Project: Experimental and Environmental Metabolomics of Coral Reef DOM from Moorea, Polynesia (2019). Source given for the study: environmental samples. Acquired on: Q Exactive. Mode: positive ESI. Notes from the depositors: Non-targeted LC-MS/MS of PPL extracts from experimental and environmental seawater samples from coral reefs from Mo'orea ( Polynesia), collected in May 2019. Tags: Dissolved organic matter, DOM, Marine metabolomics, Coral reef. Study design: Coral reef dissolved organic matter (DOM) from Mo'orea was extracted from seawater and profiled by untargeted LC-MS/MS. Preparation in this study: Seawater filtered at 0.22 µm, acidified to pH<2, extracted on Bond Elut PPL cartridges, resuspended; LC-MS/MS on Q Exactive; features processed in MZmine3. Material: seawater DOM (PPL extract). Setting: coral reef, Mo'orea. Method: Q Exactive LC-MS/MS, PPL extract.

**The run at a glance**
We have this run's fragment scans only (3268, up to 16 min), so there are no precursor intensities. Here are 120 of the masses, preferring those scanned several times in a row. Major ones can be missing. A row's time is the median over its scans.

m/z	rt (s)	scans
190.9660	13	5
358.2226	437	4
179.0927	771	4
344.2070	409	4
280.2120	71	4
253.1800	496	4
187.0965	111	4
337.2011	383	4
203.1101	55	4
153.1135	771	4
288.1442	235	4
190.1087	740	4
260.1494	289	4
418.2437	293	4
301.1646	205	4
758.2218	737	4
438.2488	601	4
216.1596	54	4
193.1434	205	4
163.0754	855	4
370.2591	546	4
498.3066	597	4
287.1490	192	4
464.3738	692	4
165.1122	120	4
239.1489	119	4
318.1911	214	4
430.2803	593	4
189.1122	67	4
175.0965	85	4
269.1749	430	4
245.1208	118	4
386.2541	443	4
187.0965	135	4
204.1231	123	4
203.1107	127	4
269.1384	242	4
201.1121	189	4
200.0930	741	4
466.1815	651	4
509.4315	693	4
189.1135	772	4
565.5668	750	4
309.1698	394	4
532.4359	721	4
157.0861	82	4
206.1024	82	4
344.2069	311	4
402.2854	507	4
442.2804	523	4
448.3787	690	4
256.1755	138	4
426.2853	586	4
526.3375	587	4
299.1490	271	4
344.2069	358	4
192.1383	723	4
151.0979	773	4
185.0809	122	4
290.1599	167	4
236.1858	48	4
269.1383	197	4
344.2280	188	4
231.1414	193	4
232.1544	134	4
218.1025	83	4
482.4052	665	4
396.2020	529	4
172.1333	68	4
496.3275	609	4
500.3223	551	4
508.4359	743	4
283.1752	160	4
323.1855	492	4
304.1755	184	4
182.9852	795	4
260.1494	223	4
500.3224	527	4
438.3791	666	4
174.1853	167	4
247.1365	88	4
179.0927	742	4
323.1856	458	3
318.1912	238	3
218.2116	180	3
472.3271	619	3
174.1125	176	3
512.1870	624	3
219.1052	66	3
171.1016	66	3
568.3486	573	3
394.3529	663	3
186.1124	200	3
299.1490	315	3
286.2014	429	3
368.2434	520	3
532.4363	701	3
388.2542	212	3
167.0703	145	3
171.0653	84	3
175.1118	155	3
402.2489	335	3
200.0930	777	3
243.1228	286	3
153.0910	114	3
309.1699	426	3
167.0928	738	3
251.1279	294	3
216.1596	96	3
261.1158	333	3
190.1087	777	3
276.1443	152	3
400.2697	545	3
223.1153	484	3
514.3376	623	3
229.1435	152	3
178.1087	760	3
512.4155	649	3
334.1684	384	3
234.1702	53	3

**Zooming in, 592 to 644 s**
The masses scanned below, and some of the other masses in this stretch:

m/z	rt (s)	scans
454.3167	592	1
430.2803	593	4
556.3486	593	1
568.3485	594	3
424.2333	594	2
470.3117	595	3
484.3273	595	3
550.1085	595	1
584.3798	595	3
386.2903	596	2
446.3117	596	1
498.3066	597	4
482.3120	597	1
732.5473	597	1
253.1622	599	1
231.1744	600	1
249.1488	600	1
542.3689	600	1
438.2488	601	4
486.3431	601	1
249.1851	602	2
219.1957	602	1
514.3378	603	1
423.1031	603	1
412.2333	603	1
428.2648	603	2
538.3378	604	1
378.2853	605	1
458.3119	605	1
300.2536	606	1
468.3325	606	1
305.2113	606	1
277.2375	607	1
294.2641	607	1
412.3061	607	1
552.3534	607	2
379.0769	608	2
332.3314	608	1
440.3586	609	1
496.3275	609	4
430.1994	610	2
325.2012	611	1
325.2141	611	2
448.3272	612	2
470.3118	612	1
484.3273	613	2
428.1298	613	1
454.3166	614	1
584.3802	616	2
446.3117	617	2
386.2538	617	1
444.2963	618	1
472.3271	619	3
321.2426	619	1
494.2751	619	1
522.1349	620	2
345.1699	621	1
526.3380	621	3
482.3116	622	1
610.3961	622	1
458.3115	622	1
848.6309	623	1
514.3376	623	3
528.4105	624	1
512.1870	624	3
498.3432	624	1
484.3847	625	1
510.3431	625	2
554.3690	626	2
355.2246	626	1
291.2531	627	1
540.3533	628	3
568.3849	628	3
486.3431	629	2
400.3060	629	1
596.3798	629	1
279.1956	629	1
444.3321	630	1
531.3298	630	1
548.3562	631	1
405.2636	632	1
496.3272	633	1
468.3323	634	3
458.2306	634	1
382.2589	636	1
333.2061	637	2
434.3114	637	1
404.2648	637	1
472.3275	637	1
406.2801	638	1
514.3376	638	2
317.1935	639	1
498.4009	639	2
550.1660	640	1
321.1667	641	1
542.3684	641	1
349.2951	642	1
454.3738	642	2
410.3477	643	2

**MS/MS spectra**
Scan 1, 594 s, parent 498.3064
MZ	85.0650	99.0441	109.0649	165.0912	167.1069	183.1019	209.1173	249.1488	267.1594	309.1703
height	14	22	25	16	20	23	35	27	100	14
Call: Ion C26H44NO8+, likely [M+NH4]+ of C26H40O8; structure open.
Peak formulas, by exact mass: 309.1703 C17H25O5+ (loss of C9H19NO3); 267.1594 C15H23O4+; 249.1488 C15H21O3+; 209.1173 C12H17O3+; 183.1019 C10H15O3+; 109.0649 C7H9O+; 99.0441 C5H7O2+; 85.0650 C5H9O+

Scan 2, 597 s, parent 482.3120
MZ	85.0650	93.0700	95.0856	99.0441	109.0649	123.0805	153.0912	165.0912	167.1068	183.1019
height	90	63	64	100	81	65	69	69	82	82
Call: Ion C26H44NO7+, likely [M+NH4]+ of C26H40O7; structure open.
Peak formulas, by exact mass: 183.1019 C10H15O3+; 109.0649 C7H9O+; 99.0441 C5H7O2+; 95.0856 C7H11+; 93.0700 C7H9+; 85.0650 C5H9O+

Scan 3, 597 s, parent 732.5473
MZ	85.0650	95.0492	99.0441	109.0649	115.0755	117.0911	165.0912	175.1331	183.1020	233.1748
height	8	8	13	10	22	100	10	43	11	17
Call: Ion C36H78NO13+, likely [M+NH4]+ of C36H74O13; structure open. A better scan would help confirm this.
Peak formulas, by exact mass: 233.1748 C12H25O4+; 183.1020 C10H15O3+; 175.1331 C9H19O3+; 117.0911 C6H13O2+; 115.0755 C6H11O2+; 109.0649 C7H9O+; 99.0441 C5H7O2+; 95.0492 C6H7O+; 85.0650 C5H9O+

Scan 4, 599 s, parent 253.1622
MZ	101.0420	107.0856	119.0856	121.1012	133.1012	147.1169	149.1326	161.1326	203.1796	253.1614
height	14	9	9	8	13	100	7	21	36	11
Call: Tentative composition C15H25OS+.
Peak formulas, by exact mass: 253.1614 C15H25OS+ (precursor); 203.1796 C15H23+ (loss of H2OS); 161.1326 C12H17+ (loss of C3H8OS); 149.1326 C11H17+ (loss of C4H8OS); 147.1169 C11H15+ (loss of C4H10OS); 119.0856 C9H11+ (loss of C6H14OS); 107.0856 C8H11+ (loss of C7H14OS); 101.0420 C5H9S+ (loss of C10H16O)

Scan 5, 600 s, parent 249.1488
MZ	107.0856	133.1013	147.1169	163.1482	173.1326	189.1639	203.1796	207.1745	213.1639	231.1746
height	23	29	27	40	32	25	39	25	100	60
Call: Ion formula C15H21O3+; adduct and structure open.
Peak formulas, by exact mass: 173.1326 C13H17+ (loss of C2H4O3); 163.1482 C12H19+ (loss of C3H2O3); 147.1169 C11H15+ (loss of C4H6O3); 107.0856 C8H11+ (loss of C7H10O3)

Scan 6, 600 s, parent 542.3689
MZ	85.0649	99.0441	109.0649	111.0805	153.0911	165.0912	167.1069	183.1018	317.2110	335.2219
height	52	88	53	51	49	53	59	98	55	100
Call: Ion C29H52NO8+, likely [M+NH4]+ of C29H48O8; structure open.
Peak formulas, by exact mass: 335.2219 C20H31O4+; 183.1018 C10H15O3+; 111.0805 C7H11O+; 109.0649 C7H9O+; 99.0441 C5H7O2+; 85.0649 C5H9O+

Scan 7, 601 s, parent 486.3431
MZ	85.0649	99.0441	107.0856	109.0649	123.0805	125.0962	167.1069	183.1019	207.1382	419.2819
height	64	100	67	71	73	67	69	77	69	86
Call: Ion C26H48NO7+, likely [M+NH4]+ of C26H44O7; structure open.
Peak formulas, by exact mass: 207.1382 C13H19O2+; 183.1019 C10H15O3+; 109.0649 C7H9O+; 107.0856 C8H11+; 99.0441 C5H7O2+; 85.0649 C5H9O+

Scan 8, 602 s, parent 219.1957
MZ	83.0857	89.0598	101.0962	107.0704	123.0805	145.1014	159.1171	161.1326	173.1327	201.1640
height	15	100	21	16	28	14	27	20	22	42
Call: Ion C12H27O3+, likely [M+H]+ of C12H26O3; structure open. Likely class: Organooxygen compounds.
Peak formulas, by exact mass: 107.0704 C4H11O3+ (loss of C8H16); 101.0962 C6H13O+ (loss of C6H14O2); 83.0857 C6H11+

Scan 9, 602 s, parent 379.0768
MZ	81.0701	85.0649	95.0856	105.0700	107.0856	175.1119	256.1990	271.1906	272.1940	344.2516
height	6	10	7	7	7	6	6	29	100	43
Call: Low-mass fragments fit 107.0856 C8H11+, 105.0700 C8H9+, 95.0856 C7H11+, 85.0649 C5H9O+, 81.0701 C6H9+. No confident formula. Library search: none.

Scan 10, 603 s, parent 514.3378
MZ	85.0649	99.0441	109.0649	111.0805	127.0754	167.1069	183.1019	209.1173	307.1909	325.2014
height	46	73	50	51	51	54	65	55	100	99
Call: Ion C27H48NO8+, likely [M+NH4]+ of C27H44O8; structure open.
Peak formulas, by exact mass: 325.2014 C18H29O5+ (loss of C9H19NO3); 307.1909 C18H27O4+; 209.1173 C12H17O3+; 183.1019 C10H15O3+; 111.0805 C7H11O+; 109.0649 C7H9O+; 99.0441 C5H7O2+; 85.0649 C5H9O+

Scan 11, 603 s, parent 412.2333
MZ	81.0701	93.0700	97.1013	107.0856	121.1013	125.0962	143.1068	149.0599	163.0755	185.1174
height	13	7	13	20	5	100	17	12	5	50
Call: Ion C21H34NO7+, likely [M+NH4]+ of C21H30O7; structure open.
Peak formulas, by exact mass: 185.1174 C10H17O3+; 163.0755 C10H11O2+; 149.0599 C9H9O2+; 143.1068 C8H15O2+; 107.0856 C8H11+; 97.1013 C7H13+; 93.0700 C7H9+; 81.0701 C6H9+

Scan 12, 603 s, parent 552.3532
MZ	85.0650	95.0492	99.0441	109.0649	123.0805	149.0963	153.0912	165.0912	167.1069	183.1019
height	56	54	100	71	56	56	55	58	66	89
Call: Ion C30H50NO8+, likely [M+NH4]+ of C30H46O8; structure open.
Peak formulas, by exact mass: 183.1019 C10H15O3+; 109.0649 C7H9O+; 99.0441 C5H7O2+; 95.0492 C6H7O+; 85.0650 C5H9O+

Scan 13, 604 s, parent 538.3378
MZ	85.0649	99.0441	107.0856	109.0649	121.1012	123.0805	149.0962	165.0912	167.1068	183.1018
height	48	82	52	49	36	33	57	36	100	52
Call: Ion C29H48NO8+, likely [M+NH4]+ of C29H44O8; structure open.
Peak formulas, by exact mass: 183.1018 C10H15O3+; 109.0649 C7H9O+; 107.0856 C8H11+; 99.0441 C5H7O2+; 85.0649 C5H9O+

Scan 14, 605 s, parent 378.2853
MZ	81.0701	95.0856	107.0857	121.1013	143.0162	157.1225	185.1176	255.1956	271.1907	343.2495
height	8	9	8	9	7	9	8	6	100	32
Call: Ion C19H40NO6+, likely [M+NH4]+ of C19H36O6; structure open. Some main peaks are unassigned, so the spectrum may be mixed.

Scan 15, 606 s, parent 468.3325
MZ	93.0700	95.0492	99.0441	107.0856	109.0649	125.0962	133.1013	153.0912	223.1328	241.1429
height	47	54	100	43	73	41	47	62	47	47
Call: Tentative composition C26H46NO6+.
Peak formulas, by exact mass: 241.1429 C13H21O4+; 223.1328 C13H19O3+; 109.0649 C7H9O+; 107.0856 C8H11+; 99.0441 C5H7O2+; 95.0492 C6H7O+; 93.0700 C7H9+

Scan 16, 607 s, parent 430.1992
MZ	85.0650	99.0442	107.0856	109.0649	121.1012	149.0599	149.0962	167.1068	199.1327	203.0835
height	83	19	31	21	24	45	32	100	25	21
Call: Low-mass fragments fit 109.0649 C7H9O+, 107.0856 C8H11+, 99.0442 C5H7O2+, 85.0650 C5H9O+. Candidate ion formulas, none certain: C20H33NO7P+ 0.39. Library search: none.

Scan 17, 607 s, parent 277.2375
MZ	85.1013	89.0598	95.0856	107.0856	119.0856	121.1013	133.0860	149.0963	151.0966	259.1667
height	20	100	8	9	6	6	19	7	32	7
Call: Tentatively 2-[2-(2-nonoxyethoxy)ethoxy]ethanol, CCCCCCCCCOCCOCCOCCO (C15H32O4, [M+H]+).
Peak formulas, by exact mass: 151.0966 C6H15O4+ (loss of C9H18); 119.0856 C9H11+; 107.0856 C8H11+; 95.0856 C7H11+; 85.1013 C6H13+ (loss of C9H20O4)
Chance of each structure for C15H32O4 [M+H]+: 2-[2-(2-nonoxyethoxy)ethoxy]ethanol, CCCCCCCCCOCCOCCOCCO 0.62; something else 0.38

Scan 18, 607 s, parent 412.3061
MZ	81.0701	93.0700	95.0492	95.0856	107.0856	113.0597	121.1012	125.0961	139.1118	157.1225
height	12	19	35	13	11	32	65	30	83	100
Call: Ion C23H42NO5+, likely [M+NH4]+ of C23H38O5; structure open.
Peak formulas, by exact mass: 157.1225 C9H17O2+; 139.1118 C9H15O+; 113.0597 C6H9O2+; 107.0856 C8H11+; 95.0856 C7H11+; 95.0492 C6H7O+; 93.0700 C7H9+; 81.0701 C6H9+

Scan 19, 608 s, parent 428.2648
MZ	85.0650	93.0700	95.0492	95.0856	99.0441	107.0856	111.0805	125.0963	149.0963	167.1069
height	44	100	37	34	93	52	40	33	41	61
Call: Ion C22H38NO7+, likely [M+NH4]+ of C22H34O7; structure open.
Peak formulas, by exact mass: 111.0805 C7H11O+; 107.0856 C8H11+; 99.0441 C5H7O2+; 95.0856 C7H11+; 95.0492 C6H7O+; 93.0700 C7H9+; 85.0650 C5H9O+

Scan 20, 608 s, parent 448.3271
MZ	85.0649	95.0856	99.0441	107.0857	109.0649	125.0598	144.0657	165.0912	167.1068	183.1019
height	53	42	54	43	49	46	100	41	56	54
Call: Tentative composition C23H46NO7+.
Peak formulas, by exact mass: 183.1019 C10H15O3+; 144.0657 C6H10NO3+; 109.0649 C7H9O+; 107.0857 C8H11+; 99.0441 C5H7O2+; 95.0856 C7H11+; 85.0649 C5H9O+

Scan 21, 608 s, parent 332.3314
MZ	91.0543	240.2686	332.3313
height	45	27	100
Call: [M]+ of C23H42N: Benzyl-dimethyl-tetradecylammonium, CCCCCCCCCCCCCC[N+](C)(C)Cc1ccccc1, or an isomer much like it. Likely class: Benzene and substituted derivatives.
Peak formulas, by exact mass: 332.3313 C23H42N+ (precursor); 240.2686 C16H34N+ (loss of C7H8); 91.0543 C7H7+

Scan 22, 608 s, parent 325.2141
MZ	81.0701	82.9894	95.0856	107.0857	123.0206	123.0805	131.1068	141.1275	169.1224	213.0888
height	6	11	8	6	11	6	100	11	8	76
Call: Tentative composition C15H34O5P+.
Peak formulas, by exact mass: 213.0888 C7H18O5P+ (loss of C8H16); 169.1224 C10H17O2+; 141.1275 C9H17O+; 131.1068 C7H15O2+ (loss of C8H19O3P); 123.0206 C3H8O3P+; 107.0857 C8H11+; 95.0856 C7H11+; 82.9894 H4O3P+; 81.0701 C6H9+

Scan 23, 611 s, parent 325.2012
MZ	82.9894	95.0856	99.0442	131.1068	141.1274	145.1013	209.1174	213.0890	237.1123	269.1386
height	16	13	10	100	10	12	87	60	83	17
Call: Ion C18H29O5+, likely [M+H]+ of C18H28O5; structure open.
Peak formulas, by exact mass: 269.1386 C14H21O5+ (loss of C4H8); 237.1123 C13H17O4+ (loss of C5H12O); 209.1174 C12H17O3+ (loss of C6H12O2); 145.1013 C11H13+ (loss of C7H16O5); 141.1274 C9H17O+ (loss of C9H12O4); 131.1068 C7H15O2+ (loss of C11H14O3); 99.0442 C5H7O2+; 95.0856 C7H11+

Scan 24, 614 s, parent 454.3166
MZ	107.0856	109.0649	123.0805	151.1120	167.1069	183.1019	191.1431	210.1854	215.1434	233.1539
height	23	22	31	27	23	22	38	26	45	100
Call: Ion formula C25H44NO6+; adduct and structure open.
Peak formulas, by exact mass: 233.1539 C15H21O2+; 215.1434 C15H19O+; 210.1854 C13H24NO+; 191.1431 C13H19O+; 183.1019 C10H15O3+; 151.1120 C10H15O+; 109.0649 C7H9O+; 107.0856 C8H11+

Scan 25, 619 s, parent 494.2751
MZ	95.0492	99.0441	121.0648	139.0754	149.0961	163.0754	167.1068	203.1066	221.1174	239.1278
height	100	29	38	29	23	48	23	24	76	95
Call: Ion formula C26H40NO8+; adduct and structure open.
Peak formulas, by exact mass: 239.1278 C13H19O4+; 221.1174 C13H17O3+; 203.1066 C13H15O2+; 163.0754 C10H11O2+; 139.0754 C8H11O2+; 99.0441 C5H7O2+; 95.0492 C6H7O+

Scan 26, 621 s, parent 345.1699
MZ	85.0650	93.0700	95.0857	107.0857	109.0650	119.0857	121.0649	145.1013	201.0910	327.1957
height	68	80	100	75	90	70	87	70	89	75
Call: Ion formula C20H25O5+; adduct and structure open.
Peak formulas, by exact mass: 201.0910 C13H13O2+ (loss of C7H12O3); 145.1013 C11H13+; 119.0857 C9H11+; 109.0650 C7H9O+; 107.0857 C8H11+; 95.0857 C7H11+; 93.0700 C7H9+; 85.0650 C5H9O+

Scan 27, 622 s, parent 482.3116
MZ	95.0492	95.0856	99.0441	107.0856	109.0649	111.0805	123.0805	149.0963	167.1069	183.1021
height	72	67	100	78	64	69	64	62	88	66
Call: Ion C26H44NO7+, likely [M+NH4]+ of C26H40O7; structure open.
Peak formulas, by exact mass: 183.1021 C10H15O3+; 111.0805 C7H11O+; 109.0649 C7H9O+; 107.0856 C8H11+; 99.0441 C5H7O2+; 95.0856 C7H11+; 95.0492 C6H7O+

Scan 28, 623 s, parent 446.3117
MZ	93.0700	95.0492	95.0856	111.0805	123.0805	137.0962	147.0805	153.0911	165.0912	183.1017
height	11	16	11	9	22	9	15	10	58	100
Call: Ion C23H44NO7+, likely [M+NH4]+ of C23H40O7; structure open.
Peak formulas, by exact mass: 183.1017 C10H15O3+; 147.0805 C10H11O+; 111.0805 C7H11O+; 95.0856 C7H11+; 95.0492 C6H7O+; 93.0700 C7H9+

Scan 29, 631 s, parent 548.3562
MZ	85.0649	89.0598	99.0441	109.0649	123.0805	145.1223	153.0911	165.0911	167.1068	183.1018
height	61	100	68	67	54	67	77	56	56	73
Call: Ion formula C31H50NO7+; adduct and structure open. This ion alone may not settle the call.
Peak formulas, by exact mass: 183.1018 C10H15O3+; 145.1223 C8H17O2+; 109.0649 C7H9O+; 99.0441 C5H7O2+; 85.0649 C5H9O+

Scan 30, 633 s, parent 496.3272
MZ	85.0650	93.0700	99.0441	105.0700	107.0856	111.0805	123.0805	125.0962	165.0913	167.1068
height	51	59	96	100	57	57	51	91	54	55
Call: Ion C27H46NO7+, likely [M+NH4]+ of C27H42O7; structure open.
Peak formulas, by exact mass: 111.0805 C7H11O+; 107.0856 C8H11+; 105.0700 C8H9+; 99.0441 C5H7O2+; 93.0700 C7H9+; 85.0650 C5H9O+

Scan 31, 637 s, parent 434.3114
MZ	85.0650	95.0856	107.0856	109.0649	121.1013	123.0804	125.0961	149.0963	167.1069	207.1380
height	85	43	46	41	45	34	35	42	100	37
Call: Ion C22H44NO7+, likely [M+NH4]+ of C22H40O7; structure open.
Peak formulas, by exact mass: 207.1380 C13H19O2+; 109.0649 C7H9O+; 107.0856 C8H11+; 95.0856 C7H11+; 85.0650 C5H9O+

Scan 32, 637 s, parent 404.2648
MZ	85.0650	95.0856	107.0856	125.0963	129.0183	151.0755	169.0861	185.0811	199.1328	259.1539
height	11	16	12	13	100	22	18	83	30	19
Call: Ion C20H38NO7+, likely [M+NH4]+ of C20H34O7; structure open.
Peak formulas, by exact mass: 259.1539 C13H23O5+ (loss of C7H15NO2); 199.1328 C11H19O3+; 185.0811 C9H13O4+; 169.0861 C9H13O3+; 151.0755 C9H11O2+; 129.0183 C5H5O4+; 107.0856 C8H11+; 95.0856 C7H11+; 85.0650 C5H9O+

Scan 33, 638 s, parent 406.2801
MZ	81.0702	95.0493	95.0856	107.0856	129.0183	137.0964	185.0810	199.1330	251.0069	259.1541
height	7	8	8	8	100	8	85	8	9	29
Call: [M+NH4]+ of C20H36O7; a weak lead is CCCCCCOC(=O)C(O)(CC(=O)OCCCC)CC(=O)OCCCC or something close to it. Likely class: Carboxylic acids and derivatives.
Peak formulas, by exact mass: 259.1541 C13H23O5+ (loss of C7H17NO2); 199.1330 C11H19O3+; 185.0810 C9H13O4+; 129.0183 C5H5O4+; 107.0856 C8H11+; 95.0856 C7H11+; 95.0493 C6H7O+; 81.0702 C6H9+
Chance of each structure for C20H36O7 [M+NH4]+: CCCCCCOC(=O)C(O)(CC(=O)OCCCC)CC(=O)OCCCC 0.25; CCCCCCOC(=O)CC(O)(CC(=O)OCCCC)C(=O)OCCCC (in silico) 0.10; something else 0.65

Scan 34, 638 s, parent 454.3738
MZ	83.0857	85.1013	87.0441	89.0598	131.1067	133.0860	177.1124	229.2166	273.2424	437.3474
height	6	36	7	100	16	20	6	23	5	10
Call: [M+NH4]+ of C23H48O7; a weak lead is CCCCCCCCCCCOCCOCCOCCOCCOCCOCCO or something close to it. Likely class: Organooxygen compounds.
Peak formulas, by exact mass: 437.3474 C23H49O7+ (loss of NH3); 229.2166 C14H29O2+; 177.1124 C8H17O4+; 131.1067 C7H15O2+; 89.0598 C4H9O2+; 87.0441 C4H7O2+; 85.1013 C6H13+; 83.0857 C6H11+

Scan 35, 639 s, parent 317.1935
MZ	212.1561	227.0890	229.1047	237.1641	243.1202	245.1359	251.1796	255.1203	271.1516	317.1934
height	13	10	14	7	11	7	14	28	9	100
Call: Precursor loses C2H6O to 271.1516. Candidate ion formulas, none certain: C20H29OS+ 0.65. If C20H29OS+: assigned ions: 271.1516 C18H23S+, 255.1203 C17H19S+, 251.1796 C19H23+, 245.1359 C16H21S+, 243.1202 C16H19S+, 237.1641 C18H21+, 229.1047 C15H17S+. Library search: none.

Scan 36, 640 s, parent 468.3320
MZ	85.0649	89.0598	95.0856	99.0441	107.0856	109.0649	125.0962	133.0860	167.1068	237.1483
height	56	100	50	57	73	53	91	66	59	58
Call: Tentative composition C26H46NO6+.
Peak formulas, by exact mass: 237.1483 C14H21O3+; 109.0649 C7H9O+; 107.0856 C8H11+; 99.0441 C5H7O2+; 95.0856 C7H11+; 85.0649 C5H9O+

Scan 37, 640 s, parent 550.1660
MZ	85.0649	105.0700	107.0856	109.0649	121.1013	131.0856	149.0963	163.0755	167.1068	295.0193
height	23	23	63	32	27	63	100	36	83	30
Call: Low-mass fragments fit 131.0856 C10H11+, 109.0649 C7H9O+, 107.0856 C8H11+, 105.0700 C8H9+, 85.0649 C5H9O+. No confident formula. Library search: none.

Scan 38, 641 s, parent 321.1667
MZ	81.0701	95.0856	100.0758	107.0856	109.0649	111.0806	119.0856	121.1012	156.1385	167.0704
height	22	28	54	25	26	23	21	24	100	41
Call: Tentative composition C16H26NaO5+. This ion alone may not settle the call.
Peak formulas, by exact mass: 167.0704 C9H11O3+ (loss of C7H15NaO2); 119.0856 C9H11+; 111.0806 C7H11O+; 109.0649 C7H9O+; 107.0856 C8H11+; 95.0856 C7H11+; 81.0701 C6H9+

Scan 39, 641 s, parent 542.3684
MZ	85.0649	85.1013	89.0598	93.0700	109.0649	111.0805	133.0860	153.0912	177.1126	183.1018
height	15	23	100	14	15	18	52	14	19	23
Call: Tentative composition C29H52NO8+.
Peak formulas, by exact mass: 183.1018 C10H15O3+; 111.0805 C7H11O+; 109.0649 C7H9O+; 93.0700 C7H9+; 85.1013 C6H13+; 85.0649 C5H9O+

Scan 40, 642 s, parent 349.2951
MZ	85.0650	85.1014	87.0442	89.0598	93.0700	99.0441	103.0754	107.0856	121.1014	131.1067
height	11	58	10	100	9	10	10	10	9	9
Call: Ion C19H41O5+, likely [M+H]+ of C19H40O5; structure open. A better scan would help confirm this.
Peak formulas, by exact mass: 131.1067 C7H15O2+; 107.0856 C8H11+; 103.0754 C5H11O2+; 99.0441 C5H7O2+; 93.0700 C7H9+; 87.0442 C4H7O2+; 85.1014 C6H13+; 85.0650 C5H9O+

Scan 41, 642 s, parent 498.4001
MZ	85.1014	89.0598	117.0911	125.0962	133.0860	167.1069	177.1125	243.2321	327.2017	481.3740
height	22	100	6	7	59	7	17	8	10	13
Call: Ion C25H56NO8+, likely [M+NH4]+ of C25H52O8; structure open. Likely class: Organooxygen compounds.
Peak formulas, by exact mass: 481.3740 C25H53O8+ (loss of NH3); 327.2017 C14H31O8+ (loss of C11H25N); 243.2321 C15H31O2+; 177.1125 C8H17O4+; 117.0911 C6H13O2+; 89.0598 C4H9O2+; 85.1014 C6H13+
Chance of each structure for C25H52O8 [M+NH4]+: CCCCCCCCCCCOCCOCCOCCOCCOCCOCCOCCO 0.37; something else 0.63

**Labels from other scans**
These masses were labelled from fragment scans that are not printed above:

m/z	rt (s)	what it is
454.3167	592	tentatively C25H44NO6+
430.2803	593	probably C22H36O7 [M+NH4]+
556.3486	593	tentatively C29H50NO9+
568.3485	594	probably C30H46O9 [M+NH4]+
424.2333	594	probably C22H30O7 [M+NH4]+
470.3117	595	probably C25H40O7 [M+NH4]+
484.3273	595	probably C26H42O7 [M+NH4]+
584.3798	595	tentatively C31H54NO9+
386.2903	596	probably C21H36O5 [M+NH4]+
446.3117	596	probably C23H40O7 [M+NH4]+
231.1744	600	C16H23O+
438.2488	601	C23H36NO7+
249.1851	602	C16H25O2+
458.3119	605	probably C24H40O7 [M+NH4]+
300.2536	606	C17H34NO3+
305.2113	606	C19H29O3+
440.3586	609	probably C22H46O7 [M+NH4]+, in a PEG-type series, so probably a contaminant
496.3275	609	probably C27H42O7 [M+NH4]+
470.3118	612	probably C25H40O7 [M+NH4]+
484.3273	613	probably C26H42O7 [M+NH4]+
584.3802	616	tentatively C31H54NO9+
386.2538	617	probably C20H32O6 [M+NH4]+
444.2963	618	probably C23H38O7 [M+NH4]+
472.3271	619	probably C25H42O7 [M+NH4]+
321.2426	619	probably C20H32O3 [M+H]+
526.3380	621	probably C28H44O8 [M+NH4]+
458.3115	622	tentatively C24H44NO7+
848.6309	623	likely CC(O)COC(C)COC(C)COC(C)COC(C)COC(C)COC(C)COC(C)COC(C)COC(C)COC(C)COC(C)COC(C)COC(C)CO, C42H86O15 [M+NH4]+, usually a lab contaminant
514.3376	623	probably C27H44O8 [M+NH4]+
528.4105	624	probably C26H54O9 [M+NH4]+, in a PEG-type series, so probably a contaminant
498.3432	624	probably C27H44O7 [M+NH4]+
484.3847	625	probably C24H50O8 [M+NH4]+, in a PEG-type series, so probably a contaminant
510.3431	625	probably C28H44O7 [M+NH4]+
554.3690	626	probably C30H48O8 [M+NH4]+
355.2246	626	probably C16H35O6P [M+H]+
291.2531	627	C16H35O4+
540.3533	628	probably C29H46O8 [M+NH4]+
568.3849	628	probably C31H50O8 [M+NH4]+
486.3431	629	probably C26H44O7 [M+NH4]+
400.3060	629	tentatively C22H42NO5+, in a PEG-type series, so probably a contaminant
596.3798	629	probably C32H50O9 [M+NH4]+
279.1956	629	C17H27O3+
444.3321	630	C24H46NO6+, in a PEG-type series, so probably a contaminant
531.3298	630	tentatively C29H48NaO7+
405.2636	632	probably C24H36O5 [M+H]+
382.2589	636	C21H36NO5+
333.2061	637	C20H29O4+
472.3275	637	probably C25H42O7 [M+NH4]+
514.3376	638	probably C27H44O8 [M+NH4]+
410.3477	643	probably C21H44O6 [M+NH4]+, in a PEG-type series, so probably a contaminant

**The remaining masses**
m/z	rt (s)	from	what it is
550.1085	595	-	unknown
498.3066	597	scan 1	probably C26H40O8 [M+NH4]+
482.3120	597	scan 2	probably C26H40O7 [M+NH4]+
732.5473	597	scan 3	probably C36H74O13 [M+NH4]+
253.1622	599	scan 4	tentatively C15H25OS+
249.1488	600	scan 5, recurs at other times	C15H21O3+ (perhaps background, or a peak's tail)
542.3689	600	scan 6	probably C29H48O8 [M+NH4]+
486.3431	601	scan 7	probably C26H44O7 [M+NH4]+
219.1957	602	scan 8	probably C12H26O3 [M+H]+
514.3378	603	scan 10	probably C27H44O8 [M+NH4]+
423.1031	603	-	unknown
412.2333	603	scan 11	probably C21H30O7 [M+NH4]+
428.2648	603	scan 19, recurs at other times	probably C22H34O7 [M+NH4]+ (perhaps background, or a peak's tail)
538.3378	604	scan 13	probably C29H44O8 [M+NH4]+
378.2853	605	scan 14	probably C19H36O6 [M+NH4]+ (the spectrum may be mixed)
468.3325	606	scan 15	tentatively C26H46NO6+
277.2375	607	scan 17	tentatively 2-[2-(2-nonoxyethoxy)ethoxy]ethanol, C15H32O4 [M+H]+, usually a lab contaminant
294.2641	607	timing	probably [M+NH4]+ of the molecule that gives 277.2375 (tentatively 2-[2-(2-nonoxyethoxy)ethoxy]ethanol), usually a lab contaminant
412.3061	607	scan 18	probably C23H38O5 [M+NH4]+
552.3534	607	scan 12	probably C30H46O8 [M+NH4]+
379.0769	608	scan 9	unknown
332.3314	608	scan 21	Benzyl-dimethyl-tetradecylammonium or an isomer, C23H42N [M]+, usually a lab contaminant
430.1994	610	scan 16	unknown
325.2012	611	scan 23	probably C18H28O5 [M+H]+
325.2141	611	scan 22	tentatively C15H34O5P+
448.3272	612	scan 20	tentatively C23H46NO7+
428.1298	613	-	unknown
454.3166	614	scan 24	C25H44NO6+
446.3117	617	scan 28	probably C23H40O7 [M+NH4]+
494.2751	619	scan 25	C26H40NO8+
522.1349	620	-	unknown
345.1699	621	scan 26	C20H25O5+
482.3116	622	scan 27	probably C26H40O7 [M+NH4]+
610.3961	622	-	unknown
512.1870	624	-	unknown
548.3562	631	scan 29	probably C31H50NO7+
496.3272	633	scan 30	probably C27H42O7 [M+NH4]+
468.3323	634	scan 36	tentatively C26H46NO6+
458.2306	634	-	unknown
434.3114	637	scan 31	probably C22H40O7 [M+NH4]+
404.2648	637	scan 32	probably C20H34O7 [M+NH4]+
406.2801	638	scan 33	tentatively CCCCCCOC(=O)C(O)(CC(=O)OCCCC)CC(=O)OCCCC or an isomer, C20H36O7 [M+NH4]+, usually a lab contaminant
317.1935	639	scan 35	unknown
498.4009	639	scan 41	probably C25H52O8 [M+NH4]+, in a PEG-type series, so probably a contaminant
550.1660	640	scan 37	unknown
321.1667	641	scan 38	tentatively C16H26NaO5+
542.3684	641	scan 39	tentatively C29H52NO8+
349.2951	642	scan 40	probably C19H40O5 [M+H]+
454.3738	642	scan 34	tentatively CCCCCCCCCCCOCCOCCOCCOCCOCCOCCO or an isomer, C23H48O7 [M+NH4]+, usually a lab contaminant

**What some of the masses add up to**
- At 607 s, 2 masses probably come from one molecule, tentatively 2-[2-(2-nonoxyethoxy)ethoxy]ethanol (C15H32O4), usually a lab contaminant: 277.2375 [M+H]+ and 294.2641 [M+NH4]+.